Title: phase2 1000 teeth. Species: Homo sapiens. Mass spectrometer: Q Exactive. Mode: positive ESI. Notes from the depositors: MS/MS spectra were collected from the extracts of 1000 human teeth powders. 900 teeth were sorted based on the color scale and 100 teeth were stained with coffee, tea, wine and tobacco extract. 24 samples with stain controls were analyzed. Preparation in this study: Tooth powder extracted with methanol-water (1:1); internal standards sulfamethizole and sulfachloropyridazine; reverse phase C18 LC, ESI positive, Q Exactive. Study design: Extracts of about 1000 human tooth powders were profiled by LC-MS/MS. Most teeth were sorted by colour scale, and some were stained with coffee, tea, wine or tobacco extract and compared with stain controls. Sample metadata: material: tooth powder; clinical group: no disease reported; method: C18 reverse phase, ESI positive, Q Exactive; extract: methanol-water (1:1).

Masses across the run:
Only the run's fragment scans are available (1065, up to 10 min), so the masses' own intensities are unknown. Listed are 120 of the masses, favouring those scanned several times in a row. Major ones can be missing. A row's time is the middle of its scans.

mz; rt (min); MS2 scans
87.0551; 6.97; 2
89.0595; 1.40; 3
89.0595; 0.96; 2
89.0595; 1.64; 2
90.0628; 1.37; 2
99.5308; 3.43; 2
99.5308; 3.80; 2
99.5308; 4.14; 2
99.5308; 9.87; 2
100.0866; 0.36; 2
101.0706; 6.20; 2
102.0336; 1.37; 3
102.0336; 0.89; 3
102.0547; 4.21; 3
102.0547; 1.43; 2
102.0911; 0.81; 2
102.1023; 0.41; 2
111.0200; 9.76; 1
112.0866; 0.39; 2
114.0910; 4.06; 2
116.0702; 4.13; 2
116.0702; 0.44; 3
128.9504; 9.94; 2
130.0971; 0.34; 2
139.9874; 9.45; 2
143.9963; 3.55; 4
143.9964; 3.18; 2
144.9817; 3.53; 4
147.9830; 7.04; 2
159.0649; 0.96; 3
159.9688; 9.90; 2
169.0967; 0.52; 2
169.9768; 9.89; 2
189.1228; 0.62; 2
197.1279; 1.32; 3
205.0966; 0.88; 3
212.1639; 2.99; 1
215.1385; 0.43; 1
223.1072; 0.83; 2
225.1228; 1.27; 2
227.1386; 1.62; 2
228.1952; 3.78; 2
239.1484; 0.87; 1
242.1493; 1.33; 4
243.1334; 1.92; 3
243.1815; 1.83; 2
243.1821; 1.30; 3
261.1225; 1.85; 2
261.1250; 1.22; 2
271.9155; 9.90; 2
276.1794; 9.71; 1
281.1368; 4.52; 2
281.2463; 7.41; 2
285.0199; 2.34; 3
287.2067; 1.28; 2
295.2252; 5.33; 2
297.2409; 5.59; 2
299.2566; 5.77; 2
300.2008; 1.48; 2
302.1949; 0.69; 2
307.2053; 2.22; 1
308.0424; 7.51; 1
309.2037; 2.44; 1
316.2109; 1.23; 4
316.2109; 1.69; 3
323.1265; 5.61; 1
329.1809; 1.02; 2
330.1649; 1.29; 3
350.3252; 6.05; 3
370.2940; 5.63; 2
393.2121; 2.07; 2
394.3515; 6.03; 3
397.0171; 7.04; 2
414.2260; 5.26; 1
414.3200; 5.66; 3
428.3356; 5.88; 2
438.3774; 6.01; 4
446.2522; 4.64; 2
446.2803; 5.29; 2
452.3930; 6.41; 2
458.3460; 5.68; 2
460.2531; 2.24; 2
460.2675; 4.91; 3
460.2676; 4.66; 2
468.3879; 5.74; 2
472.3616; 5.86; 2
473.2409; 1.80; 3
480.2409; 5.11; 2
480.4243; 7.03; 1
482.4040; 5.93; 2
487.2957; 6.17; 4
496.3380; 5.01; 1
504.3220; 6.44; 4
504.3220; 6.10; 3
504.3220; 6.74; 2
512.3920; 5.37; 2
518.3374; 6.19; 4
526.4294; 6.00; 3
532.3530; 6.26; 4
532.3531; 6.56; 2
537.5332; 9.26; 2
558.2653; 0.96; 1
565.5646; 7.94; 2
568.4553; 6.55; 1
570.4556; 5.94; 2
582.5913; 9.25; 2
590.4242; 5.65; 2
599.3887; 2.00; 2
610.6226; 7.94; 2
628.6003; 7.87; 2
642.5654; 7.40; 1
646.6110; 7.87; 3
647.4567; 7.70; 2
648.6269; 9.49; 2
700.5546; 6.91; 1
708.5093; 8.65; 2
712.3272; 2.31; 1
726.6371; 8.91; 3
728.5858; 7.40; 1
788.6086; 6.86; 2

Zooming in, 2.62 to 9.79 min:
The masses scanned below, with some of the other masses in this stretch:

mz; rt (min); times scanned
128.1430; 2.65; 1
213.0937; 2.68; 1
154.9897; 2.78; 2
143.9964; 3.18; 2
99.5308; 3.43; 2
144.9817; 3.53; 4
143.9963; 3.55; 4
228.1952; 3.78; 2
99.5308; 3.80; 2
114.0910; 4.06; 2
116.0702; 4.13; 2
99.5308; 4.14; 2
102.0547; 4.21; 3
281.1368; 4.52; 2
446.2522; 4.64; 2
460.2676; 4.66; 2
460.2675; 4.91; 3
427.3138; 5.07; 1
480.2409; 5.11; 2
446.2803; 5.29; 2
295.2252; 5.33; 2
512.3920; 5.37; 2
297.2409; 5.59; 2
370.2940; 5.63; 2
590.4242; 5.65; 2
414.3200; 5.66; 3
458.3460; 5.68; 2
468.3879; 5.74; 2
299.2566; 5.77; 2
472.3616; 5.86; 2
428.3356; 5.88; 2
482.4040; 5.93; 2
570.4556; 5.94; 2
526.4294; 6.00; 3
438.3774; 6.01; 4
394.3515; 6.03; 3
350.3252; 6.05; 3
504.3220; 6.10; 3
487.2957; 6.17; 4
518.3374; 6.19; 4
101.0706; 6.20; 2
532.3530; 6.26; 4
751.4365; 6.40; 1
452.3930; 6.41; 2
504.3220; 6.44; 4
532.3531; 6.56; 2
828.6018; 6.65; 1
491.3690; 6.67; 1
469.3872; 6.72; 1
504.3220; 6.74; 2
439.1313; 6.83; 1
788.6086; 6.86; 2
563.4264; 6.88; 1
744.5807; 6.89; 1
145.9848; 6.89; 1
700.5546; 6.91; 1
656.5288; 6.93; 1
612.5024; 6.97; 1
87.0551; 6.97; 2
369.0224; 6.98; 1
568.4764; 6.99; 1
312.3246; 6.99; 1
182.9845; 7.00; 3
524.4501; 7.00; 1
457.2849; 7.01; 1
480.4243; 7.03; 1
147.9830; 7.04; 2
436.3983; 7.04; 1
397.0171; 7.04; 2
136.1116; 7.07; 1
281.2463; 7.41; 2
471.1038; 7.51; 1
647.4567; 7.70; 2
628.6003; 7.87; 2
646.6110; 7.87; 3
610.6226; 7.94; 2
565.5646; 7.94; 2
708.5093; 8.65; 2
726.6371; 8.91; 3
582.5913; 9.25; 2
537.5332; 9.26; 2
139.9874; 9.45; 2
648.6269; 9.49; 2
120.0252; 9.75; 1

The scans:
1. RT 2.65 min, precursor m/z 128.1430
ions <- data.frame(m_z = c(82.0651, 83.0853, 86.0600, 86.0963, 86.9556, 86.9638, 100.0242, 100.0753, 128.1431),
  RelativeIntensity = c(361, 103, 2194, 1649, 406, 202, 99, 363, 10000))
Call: C8H18N+; most likely C8H17N as [M+H]+. No structure assigned.

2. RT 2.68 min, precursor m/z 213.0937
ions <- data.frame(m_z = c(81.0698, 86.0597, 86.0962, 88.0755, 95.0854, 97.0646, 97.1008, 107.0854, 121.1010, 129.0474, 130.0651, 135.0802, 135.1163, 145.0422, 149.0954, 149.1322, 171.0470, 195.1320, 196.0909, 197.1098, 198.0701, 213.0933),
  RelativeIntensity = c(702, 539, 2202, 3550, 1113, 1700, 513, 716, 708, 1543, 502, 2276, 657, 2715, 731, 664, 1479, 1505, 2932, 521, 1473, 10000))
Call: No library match. No formula scored well. Mass differences fit C3H6 to 171.0470. Low-mass fragments fit 149.1322 C11H17+, 149.0954 C10H13O+, 135.1163 C10H15+, 135.0802 C9H11O+, 121.1010 C9H13+, 107.0854 C8H11+, 97.1008 C7H13+, 97.0646 C6H9O+, 95.0854 C7H11+, 88.0755 C4H10NO+, 86.0597 C4H8NO+, 81.0698 C6H9+.

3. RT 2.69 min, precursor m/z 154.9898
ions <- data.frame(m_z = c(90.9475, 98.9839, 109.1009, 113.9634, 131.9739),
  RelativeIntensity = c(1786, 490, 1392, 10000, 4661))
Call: Likely inorganic or metal-containing ion. Estimated probability 0.80.

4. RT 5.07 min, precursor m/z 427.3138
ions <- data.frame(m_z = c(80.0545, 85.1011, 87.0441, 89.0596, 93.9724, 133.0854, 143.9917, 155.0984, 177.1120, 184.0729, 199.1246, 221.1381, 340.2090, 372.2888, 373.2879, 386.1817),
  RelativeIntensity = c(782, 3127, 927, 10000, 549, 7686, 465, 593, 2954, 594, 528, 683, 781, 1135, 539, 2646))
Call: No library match. Tentative formulas, best first: C23H43N2O5+, score 0.10. Low-mass fragments fit 133.0854 C6H13O3+, 89.0596 C4H9O2+, 87.0441 C4H7O2+, 85.1011 C6H13+. Commonly read as 133.0854 (polyethylene glycol unit), 89.0596 (polyethylene glycol unit), though other structures fit.

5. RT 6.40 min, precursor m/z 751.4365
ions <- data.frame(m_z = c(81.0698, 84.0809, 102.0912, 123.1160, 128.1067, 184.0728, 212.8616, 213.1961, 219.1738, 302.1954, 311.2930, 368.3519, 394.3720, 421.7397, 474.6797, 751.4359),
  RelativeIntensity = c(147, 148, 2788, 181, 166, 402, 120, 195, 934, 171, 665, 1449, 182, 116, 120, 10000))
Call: Best ion formula, uncertain: C42H64NaO10+. This ion alone may not settle the call.

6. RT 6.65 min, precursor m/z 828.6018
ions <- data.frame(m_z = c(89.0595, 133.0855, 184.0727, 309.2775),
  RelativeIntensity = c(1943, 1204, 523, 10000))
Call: [M+NH4]+ of C42H82O14; a weak lead is CCCCCCCCC=CCCCCCCCC(=O)OCCOCCOCCOCCOCCOCCOCCOCCOCCOCCOCCOCCO or something close to it. Estimated probability 0.68.
Peak formulas, by exact mass: m/z 89.0595 C4H9O2+; m/z 133.0855 C6H13O3+; m/z 309.2775 C20H37O2+

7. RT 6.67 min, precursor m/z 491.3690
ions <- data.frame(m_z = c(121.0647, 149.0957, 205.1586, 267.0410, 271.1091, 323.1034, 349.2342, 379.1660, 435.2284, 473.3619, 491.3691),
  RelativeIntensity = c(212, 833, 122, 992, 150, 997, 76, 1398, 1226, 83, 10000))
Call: Best ion formula, uncertain: C28H52NaO5+. A better scan would help confirm this.

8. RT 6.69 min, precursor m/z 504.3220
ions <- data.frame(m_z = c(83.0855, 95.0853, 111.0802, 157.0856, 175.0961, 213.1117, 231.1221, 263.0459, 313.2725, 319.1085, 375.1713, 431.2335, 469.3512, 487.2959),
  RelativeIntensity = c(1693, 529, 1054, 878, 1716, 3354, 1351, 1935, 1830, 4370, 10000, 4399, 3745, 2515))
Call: [M+NH4]+ of C29H43O4P; best candidate, uncertain: CC(C)(C)c1cc2c(c(C(C)(C)C)c1)OP(=O)(O)Oc1c(cc(C(C)(C)C)cc1C(C)(C)C)C2. Estimated probability 0.58.
Peak formulas, by exact mass: m/z 83.0855 C6H11+; m/z 95.0853 C7H11+; m/z 111.0802 C7H11O+; m/z 263.0459 C13H12O4P+; m/z 319.1085 C17H20O4P+; m/z 375.1713 C21H28O4P+; m/z 431.2335 C25H36O4P+ (C4H11N lost); m/z 487.2959 C29H44O4P+ (NH3 lost)
Ranked candidates for C29H43O4P [M+NH4]+: CC(C)(C)c1cc2c(c(C(C)(C)C)c1)OP(=O)(O)Oc1c(cc(C(C)(C)C)cc1C(C)(C)C)C2 0.58; something else 0.42

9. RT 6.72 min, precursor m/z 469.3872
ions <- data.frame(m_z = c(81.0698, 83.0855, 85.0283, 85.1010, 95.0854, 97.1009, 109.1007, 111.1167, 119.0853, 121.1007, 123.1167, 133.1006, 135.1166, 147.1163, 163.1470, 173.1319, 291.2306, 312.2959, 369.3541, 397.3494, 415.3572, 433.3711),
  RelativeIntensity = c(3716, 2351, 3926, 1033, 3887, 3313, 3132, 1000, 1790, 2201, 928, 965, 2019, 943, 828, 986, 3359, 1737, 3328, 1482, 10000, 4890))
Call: Best ion formula, uncertain: C28H53O5+. A better scan would help confirm this. Estimated probability 0.72.
Peak formulas, by exact mass: m/z 81.0698 C6H9+; m/z 83.0855 C6H11+; m/z 85.0283 C4H5O2+; m/z 85.1010 C6H13+; m/z 95.0854 C7H11+; m/z 97.1009 C7H13+; m/z 109.1007 C8H13+; m/z 111.1167 C8H15+; m/z 119.0853 C9H11+; m/z 121.1007 C9H13+; m/z 123.1167 C9H15+; m/z 133.1006 C10H13+; m/z 135.1166 C10H15+; m/z 147.1163 C11H15+; m/z 163.1470 C12H19+; m/z 173.1319 C13H17+; m/z 415.3572 C28H47O2+ (3 H2O lost)

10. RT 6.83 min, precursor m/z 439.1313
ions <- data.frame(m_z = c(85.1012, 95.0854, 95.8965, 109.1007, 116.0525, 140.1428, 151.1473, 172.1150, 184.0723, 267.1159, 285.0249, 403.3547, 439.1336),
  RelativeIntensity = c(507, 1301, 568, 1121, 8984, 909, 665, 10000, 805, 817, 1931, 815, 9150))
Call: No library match. Tentative formulas, best first: C23H23N2O5S+, score 0.47. Low-mass fragments fit 151.1473 C11H19+, 140.1428 C9H18N+, 109.1007 C8H13+, 95.0854 C7H11+, 85.1012 C6H13+.

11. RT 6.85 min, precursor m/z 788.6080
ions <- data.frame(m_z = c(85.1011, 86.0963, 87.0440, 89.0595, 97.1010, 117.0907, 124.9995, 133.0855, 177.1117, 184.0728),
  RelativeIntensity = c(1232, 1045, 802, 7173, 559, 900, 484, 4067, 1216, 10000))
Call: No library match. No formula scored well. Low-mass fragments fit 133.0855 C6H13O3+, 117.0907 C6H13O2+, 97.1010 C7H13+, 89.0595 C4H9O2+, 87.0440 C4H7O2+, 86.0963 C5H12N+, 85.1011 C6H13+. Commonly read as 133.0855 (polyethylene glycol unit), 89.0595 (polyethylene glycol unit), though other structures fit.

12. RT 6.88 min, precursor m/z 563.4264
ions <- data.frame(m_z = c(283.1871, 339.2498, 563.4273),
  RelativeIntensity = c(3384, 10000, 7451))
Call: Best ion formula, uncertain: C32H60NaO6+. Estimated probability 0.67.
Peak formulas, by exact mass: m/z 283.1871 C14H28NaO4+; m/z 339.2498 C18H36NaO4+; m/z 563.4273 precursor

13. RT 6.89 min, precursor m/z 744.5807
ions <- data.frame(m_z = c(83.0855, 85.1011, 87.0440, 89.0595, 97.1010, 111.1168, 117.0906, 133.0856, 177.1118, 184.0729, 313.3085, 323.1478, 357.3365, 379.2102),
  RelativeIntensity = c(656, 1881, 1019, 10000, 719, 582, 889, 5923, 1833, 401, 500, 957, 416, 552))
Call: [M+NH4]+ of C38H78O12; a weak lead is CCCCCCCCCCCCCCCCOCCOCCOCCOCCOCCOCCOCCOCCOCCOCCOCCO or something close to it. Estimated probability 0.62. Class: Organooxygen compounds.
Peak formulas, by exact mass: m/z 83.0855 C6H11+; m/z 85.1011 C6H13+; m/z 87.0440 C4H7O2+; m/z 89.0595 C4H9O2+; m/z 97.1010 C7H13+; m/z 111.1168 C8H15+; m/z 117.0906 C6H13O2+; m/z 133.0856 C6H13O3+; m/z 177.1118 C8H17O4+; m/z 313.3085 C20H41O2+; m/z 323.1478 C17H23O6+; m/z 357.3365 C22H45O3+; m/z 379.2102 C21H31O6+

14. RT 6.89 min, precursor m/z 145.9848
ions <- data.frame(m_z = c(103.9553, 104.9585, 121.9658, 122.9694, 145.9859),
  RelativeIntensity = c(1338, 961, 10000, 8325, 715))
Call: Likely inorganic or metal-containing ion. Estimated probability 0.80.

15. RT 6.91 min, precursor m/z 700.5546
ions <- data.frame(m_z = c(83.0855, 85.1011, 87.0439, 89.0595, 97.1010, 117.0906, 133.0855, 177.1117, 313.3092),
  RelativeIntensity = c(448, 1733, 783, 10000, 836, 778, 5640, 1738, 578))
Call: [M+NH4]+ of C36H74O11; a weak lead is CCCCCCCCCCCCCCCCOCCOCCOCCOCCOCCOCCOCCOCCOCCOCCO or something close to it. Estimated probability 0.51. Class: Organooxygen compounds.
Peak formulas, by exact mass: m/z 83.0855 C6H11+; m/z 85.1011 C6H13+; m/z 87.0439 C4H7O2+; m/z 89.0595 C4H9O2+; m/z 97.1010 C7H13+; m/z 117.0906 C6H13O2+; m/z 133.0855 C6H13O3+; m/z 177.1117 C8H17O4+; m/z 313.3092 C20H41O2+

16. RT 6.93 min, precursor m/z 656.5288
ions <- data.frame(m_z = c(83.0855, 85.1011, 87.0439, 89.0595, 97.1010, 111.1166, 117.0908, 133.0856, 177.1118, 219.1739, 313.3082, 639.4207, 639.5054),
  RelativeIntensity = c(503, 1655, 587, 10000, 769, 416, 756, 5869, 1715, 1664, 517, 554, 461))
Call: [M+NH4]+ of C34H70O10; a weak lead is CCCCCCCCCCCCCCCCOCCOCCOCCOCCOCCOCCOCCOCCOCCO or something close to it. Estimated probability 0.66. Class: Organooxygen compounds.
Peak formulas, by exact mass: m/z 83.0855 C6H11+; m/z 85.1011 C6H13+; m/z 87.0439 C4H7O2+; m/z 97.1010 C7H13+; m/z 111.1166 C8H15+; m/z 117.0908 C6H13O2+; m/z 219.1739 C15H23O+; m/z 313.3082 C20H41O2+

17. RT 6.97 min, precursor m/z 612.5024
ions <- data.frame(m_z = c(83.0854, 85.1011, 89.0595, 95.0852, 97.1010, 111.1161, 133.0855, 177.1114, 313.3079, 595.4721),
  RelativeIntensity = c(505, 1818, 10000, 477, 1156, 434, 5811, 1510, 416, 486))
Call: [M+NH4]+ of C32H66O9; a weak lead is CCCCCCCCCCCCCCCCOCCOCCOCCOCCOCCOCCOCCOCCO or something close to it. Estimated probability 0.52. Class: Organooxygen compounds.
Peak formulas, by exact mass: m/z 83.0854 C6H11+; m/z 85.1011 C6H13+; m/z 95.0852 C7H11+; m/z 97.1010 C7H13+; m/z 111.1161 C8H15+

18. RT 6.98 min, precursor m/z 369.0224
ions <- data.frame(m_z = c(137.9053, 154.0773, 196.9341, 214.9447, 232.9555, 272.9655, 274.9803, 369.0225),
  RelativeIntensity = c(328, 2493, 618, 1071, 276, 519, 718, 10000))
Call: Likely inorganic or metal-containing ion. Estimated probability 0.80.

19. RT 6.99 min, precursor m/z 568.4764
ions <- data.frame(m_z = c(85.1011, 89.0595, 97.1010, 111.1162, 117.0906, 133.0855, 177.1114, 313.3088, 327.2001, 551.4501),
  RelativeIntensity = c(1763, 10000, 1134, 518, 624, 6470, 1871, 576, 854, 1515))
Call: [M+NH4]+ of C30H62O8; a weak lead is CCCCCCCCCCCCCCCCOCCOCCOCCOCCOCCOCCOCCO or something close to it. Estimated probability 0.70. Class: Organooxygen compounds.
Peak formulas, by exact mass: m/z 85.1011 C6H13+; m/z 97.1010 C7H13+; m/z 111.1162 C8H15+; m/z 117.0906 C6H13O2+; m/z 327.2001 C14H31O8+; m/z 551.4501 C30H63O8+ (NH3 lost)

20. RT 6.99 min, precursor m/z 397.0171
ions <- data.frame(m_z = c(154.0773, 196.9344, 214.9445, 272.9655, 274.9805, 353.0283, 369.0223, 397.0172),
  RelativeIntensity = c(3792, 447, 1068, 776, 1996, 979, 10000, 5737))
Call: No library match. Tentative formulas, best first: C19H14BrN2O3+, score 0.40. Mass differences fit CO to 369.0223.

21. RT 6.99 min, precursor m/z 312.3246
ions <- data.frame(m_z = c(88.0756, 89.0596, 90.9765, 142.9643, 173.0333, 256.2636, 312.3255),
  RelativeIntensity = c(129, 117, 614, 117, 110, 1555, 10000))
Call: C20H42NO+; most likely C20H41NO as [M+H]+. No structure assigned. Estimated probability 0.97.
Peak formulas, by exact mass: m/z 88.0756 C4H10NO+; m/z 256.2636 C16H34NO+ (C4H8 lost); m/z 312.3255 precursor
Ranked candidates for C20H41NO [M+H]+: Palmitamide, N-isobutyl-, CCCCCCCCCCCCCCCC(=O)NCC(C)C 0.10; N-butylhexadecanamide, CCCCCCCCCCCCCCCC(=O)NCCCC 0.05; something else 0.85

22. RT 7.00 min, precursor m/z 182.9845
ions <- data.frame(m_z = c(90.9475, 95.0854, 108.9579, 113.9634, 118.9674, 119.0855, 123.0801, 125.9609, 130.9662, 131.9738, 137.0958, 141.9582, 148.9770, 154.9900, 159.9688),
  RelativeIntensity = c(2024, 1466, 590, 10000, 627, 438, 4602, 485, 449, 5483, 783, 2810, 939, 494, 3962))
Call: Likely inorganic or metal-containing ion. Estimated probability 0.80.

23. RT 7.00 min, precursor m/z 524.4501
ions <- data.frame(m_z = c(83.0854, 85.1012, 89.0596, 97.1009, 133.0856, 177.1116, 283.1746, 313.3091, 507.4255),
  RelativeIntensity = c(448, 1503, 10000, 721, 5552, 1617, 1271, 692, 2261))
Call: [M+NH4]+ of C28H58O7; a weak lead is CCCCCCCCCCCCCCCCOCCOCCOCCOCCOCCOCCO or something close to it. Estimated probability 0.57. Class: Organooxygen compounds.
Peak formulas, by exact mass: m/z 83.0854 C6H11+; m/z 85.1012 C6H13+; m/z 97.1009 C7H13+; m/z 283.1746 C12H27O7+; m/z 507.4255 C28H59O7+ (NH3 lost)

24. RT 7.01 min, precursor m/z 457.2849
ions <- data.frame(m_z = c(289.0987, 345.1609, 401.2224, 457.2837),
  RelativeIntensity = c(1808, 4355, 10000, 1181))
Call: C28H42O3P+; most likely C28H41O3P as [M+H]+. No structure assigned. Estimated probability 0.71.
Peak formulas, by exact mass: m/z 289.0987 C16H18O3P+; m/z 345.1609 C20H26O3P+; m/z 401.2224 C24H34O3P+ (C4H8 lost); m/z 457.2837 precursor
Ranked candidates for C28H41O3P [M+H]+: CC(C)(C)c1cc(C(C)(C)C)c2op(O)oc3c(C(C)(C)C)cc(C(C)(C)C)cc3c2c1 0.27; something else 0.73

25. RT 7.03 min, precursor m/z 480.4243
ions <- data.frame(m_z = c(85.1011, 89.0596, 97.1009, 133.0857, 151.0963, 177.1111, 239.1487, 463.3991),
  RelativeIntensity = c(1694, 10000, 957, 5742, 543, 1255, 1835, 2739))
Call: [M+NH4]+ of C26H54O6; a weak lead is 2-[2-[2-[2-(2-hexadecoxyethoxy)ethoxy]ethoxy]ethoxy]ethanol, CCCCCCCCCCCCCCCCOCCOCCOCCOCCOCCO or something close to it. Estimated probability 0.69. Class: Organooxygen compounds.
Peak formulas, by exact mass: m/z 85.1011 C6H13+; m/z 97.1009 C7H13+; m/z 151.0963 C6H15O4+; m/z 239.1487 C10H23O6+; m/z 463.3991 C26H55O6+ (NH3 lost)

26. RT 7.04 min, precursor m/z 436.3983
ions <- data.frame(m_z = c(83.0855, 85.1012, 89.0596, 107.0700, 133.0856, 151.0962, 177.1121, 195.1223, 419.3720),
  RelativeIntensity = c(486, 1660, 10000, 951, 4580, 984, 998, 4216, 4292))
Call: Likely 2-[2-[2-(2-hexadecoxyethoxy)ethoxy]ethoxy]ethanol, CCCCCCCCCCCCCCCCOCCOCCOCCOCCO or a close isomer (C24H50O5, [M+NH4]+). Estimated probability 0.73. Class: Organooxygen compounds.
Peak formulas, by exact mass: m/z 83.0855 C6H11+; m/z 85.1012 C6H13+; m/z 107.0700 C4H11O3+; m/z 151.0962 C6H15O4+; m/z 195.1223 C8H19O5+; m/z 419.3720 C24H51O5+ (NH3 lost)

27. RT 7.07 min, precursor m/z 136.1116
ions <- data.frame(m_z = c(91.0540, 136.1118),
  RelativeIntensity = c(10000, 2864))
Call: The ion is C9H14N+. Estimated probability 0.98. Class: Benzene and substituted derivatives. A better scan would help confirm this.
Peak formulas, by exact mass: m/z 91.0540 C7H7+ (C2H7N lost); m/z 136.1118 precursor

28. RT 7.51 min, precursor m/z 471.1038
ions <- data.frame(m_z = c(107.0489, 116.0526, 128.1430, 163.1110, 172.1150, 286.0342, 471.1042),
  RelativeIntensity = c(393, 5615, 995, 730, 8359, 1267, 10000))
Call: Probably not a sample metabolite as such: aluminium adduct ion, AlC17H25O12Na+. Estimated probability 0.61.

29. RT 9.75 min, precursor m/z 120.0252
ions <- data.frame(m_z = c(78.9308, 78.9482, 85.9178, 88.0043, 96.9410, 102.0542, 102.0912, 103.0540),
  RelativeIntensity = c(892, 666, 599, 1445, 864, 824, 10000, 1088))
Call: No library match. No formula scored well.

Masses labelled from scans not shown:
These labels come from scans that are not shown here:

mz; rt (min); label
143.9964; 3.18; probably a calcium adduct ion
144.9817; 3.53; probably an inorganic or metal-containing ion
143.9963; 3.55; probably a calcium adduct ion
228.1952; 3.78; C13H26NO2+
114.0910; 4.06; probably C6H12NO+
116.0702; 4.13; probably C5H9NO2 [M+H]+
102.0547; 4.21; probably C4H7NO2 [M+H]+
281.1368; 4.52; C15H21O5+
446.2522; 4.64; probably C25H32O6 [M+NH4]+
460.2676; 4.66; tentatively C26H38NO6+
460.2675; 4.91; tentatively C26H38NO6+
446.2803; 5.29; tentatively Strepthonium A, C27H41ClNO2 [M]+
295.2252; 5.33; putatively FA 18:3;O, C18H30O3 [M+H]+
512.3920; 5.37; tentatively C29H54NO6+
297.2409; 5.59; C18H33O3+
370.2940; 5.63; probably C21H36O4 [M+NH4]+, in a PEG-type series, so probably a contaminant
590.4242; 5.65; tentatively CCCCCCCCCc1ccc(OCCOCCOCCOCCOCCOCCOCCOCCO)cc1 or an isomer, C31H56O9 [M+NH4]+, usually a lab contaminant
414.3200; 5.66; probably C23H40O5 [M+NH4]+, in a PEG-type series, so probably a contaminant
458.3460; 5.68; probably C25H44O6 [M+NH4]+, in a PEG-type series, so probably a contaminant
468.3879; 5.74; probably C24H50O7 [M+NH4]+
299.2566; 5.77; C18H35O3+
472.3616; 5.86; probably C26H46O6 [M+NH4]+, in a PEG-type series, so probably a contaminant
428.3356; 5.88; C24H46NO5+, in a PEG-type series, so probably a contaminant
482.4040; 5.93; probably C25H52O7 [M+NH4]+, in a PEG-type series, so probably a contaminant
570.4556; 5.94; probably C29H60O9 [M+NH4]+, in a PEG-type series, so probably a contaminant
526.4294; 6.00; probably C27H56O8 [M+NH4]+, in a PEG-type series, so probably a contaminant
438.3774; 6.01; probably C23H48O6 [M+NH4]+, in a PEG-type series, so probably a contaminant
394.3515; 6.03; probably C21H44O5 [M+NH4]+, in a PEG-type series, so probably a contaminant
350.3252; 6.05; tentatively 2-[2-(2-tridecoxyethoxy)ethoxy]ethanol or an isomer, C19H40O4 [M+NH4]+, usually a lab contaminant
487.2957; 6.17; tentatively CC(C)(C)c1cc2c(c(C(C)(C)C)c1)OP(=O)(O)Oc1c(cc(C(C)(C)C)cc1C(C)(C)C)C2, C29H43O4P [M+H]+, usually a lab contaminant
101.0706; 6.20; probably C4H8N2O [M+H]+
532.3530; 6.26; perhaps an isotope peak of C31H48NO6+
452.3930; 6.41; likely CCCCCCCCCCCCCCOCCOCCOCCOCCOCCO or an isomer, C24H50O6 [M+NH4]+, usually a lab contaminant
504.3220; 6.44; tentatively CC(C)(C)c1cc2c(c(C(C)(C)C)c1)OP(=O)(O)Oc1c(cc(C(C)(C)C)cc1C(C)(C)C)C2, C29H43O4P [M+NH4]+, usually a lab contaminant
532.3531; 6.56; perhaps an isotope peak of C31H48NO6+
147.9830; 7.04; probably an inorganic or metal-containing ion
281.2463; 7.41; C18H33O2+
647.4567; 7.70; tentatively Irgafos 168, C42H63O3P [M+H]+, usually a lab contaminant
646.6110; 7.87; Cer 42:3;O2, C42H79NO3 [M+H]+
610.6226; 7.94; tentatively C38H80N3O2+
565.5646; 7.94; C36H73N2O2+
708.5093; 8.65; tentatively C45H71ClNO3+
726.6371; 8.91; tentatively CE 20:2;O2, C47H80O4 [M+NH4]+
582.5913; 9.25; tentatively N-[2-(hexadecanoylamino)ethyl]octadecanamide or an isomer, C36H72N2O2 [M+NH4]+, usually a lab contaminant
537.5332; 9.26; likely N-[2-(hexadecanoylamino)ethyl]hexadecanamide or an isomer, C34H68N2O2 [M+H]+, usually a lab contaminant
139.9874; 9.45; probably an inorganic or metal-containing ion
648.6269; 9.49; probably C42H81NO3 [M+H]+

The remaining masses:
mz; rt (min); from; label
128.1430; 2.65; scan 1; probably C8H17N [M+H]+
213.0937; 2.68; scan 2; not assigned
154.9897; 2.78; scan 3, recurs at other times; probably an inorganic or metal-containing ion (perhaps background, or a peak's tail)
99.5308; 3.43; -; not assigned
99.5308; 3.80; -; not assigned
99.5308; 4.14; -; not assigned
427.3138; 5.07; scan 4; not assigned
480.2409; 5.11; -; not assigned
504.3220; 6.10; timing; probably [M+NH4]+ of the molecule that gives 487.2957 (C29H43O4P), usually a lab contaminant
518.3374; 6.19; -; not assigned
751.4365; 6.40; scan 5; tentatively C42H64NaO10+
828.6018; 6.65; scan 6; tentatively CCCCCCCCC=CCCCCCCCC(=O)OCCOCCOCCOCCOCCOCCOCCOCCOCCOCCOCCOCCO or an isomer, C42H82O14 [M+NH4]+, usually a lab contaminant
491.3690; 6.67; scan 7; tentatively C28H52NaO5+
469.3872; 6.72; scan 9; tentatively C28H53O5+
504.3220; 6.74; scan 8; tentatively CC(C)(C)c1cc2c(c(C(C)(C)C)c1)OP(=O)(O)Oc1c(cc(C(C)(C)C)cc1C(C)(C)C)C2, C29H43O4P [M+NH4]+, usually a lab contaminant
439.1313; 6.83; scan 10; not assigned
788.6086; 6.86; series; likely a PEG-type polymer or detergent, in a series 44.026 Da apart in neutral mass
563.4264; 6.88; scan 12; tentatively C32H60NaO6+
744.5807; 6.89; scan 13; tentatively CCCCCCCCCCCCCCCCOCCOCCOCCOCCOCCOCCOCCOCCOCCOCCOCCO or an isomer, C38H78O12 [M+NH4]+, usually a lab contaminant
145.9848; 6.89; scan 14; probably an inorganic or metal-containing ion
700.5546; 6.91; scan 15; tentatively CCCCCCCCCCCCCCCCOCCOCCOCCOCCOCCOCCOCCOCCOCCOCCO or an isomer, C36H74O11 [M+NH4]+, usually a lab contaminant
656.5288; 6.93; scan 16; tentatively CCCCCCCCCCCCCCCCOCCOCCOCCOCCOCCOCCOCCOCCOCCO or an isomer, C34H70O10 [M+NH4]+, usually a lab contaminant
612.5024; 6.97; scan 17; tentatively CCCCCCCCCCCCCCCCOCCOCCOCCOCCOCCOCCOCCOCCO or an isomer, C32H66O9 [M+NH4]+, usually a lab contaminant
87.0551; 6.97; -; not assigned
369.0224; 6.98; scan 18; probably an inorganic or metal-containing ion
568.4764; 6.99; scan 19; tentatively CCCCCCCCCCCCCCCCOCCOCCOCCOCCOCCOCCOCCO or an isomer, C30H62O8 [M+NH4]+, usually a lab contaminant
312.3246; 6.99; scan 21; probably C20H41NO [M+H]+
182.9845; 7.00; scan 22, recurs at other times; probably an inorganic or metal-containing ion (perhaps background, or a peak's tail)
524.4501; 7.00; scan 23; tentatively CCCCCCCCCCCCCCCCOCCOCCOCCOCCOCCOCCO or an isomer, C28H58O7 [M+NH4]+, usually a lab contaminant
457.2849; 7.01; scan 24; probably C28H41O3P [M+H]+
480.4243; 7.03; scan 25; tentatively 2-[2-[2-[2-(2-hexadecoxyethoxy)ethoxy]ethoxy]ethoxy]ethanol or an isomer, C26H54O6 [M+NH4]+, usually a lab contaminant
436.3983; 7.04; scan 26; likely 2-[2-[2-(2-hexadecoxyethoxy)ethoxy]ethoxy]ethanol or an isomer, C24H50O5 [M+NH4]+, usually a lab contaminant
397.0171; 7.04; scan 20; not assigned
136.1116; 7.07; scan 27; probably C9H14N+
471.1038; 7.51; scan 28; probably an aluminium adduct ion
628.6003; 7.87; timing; probably [M+H-H2O]+ of the molecule that gives 646.6110 (Cer 42:3;O2)
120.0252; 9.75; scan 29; not assigned

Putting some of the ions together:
- At 6.17 min, 2 masses probably come from one molecule, tentatively CC(C)(C)c1cc2c(c(C(C)(C)C)c1)OP(=O)(O)Oc1c(cc(C(C)(C)C)cc1C(C)(C)C)C2 (C29H43O4P), usually a lab contaminant: 487.2957 [M+H]+ and 504.3220 [M+NH4]+.
- At 7.87 min, 2 masses probably come from one molecule, Cer 42:3;O2 (C42H79NO3): 646.6110 [M+H]+ and 628.6003 [M+H-H2O]+.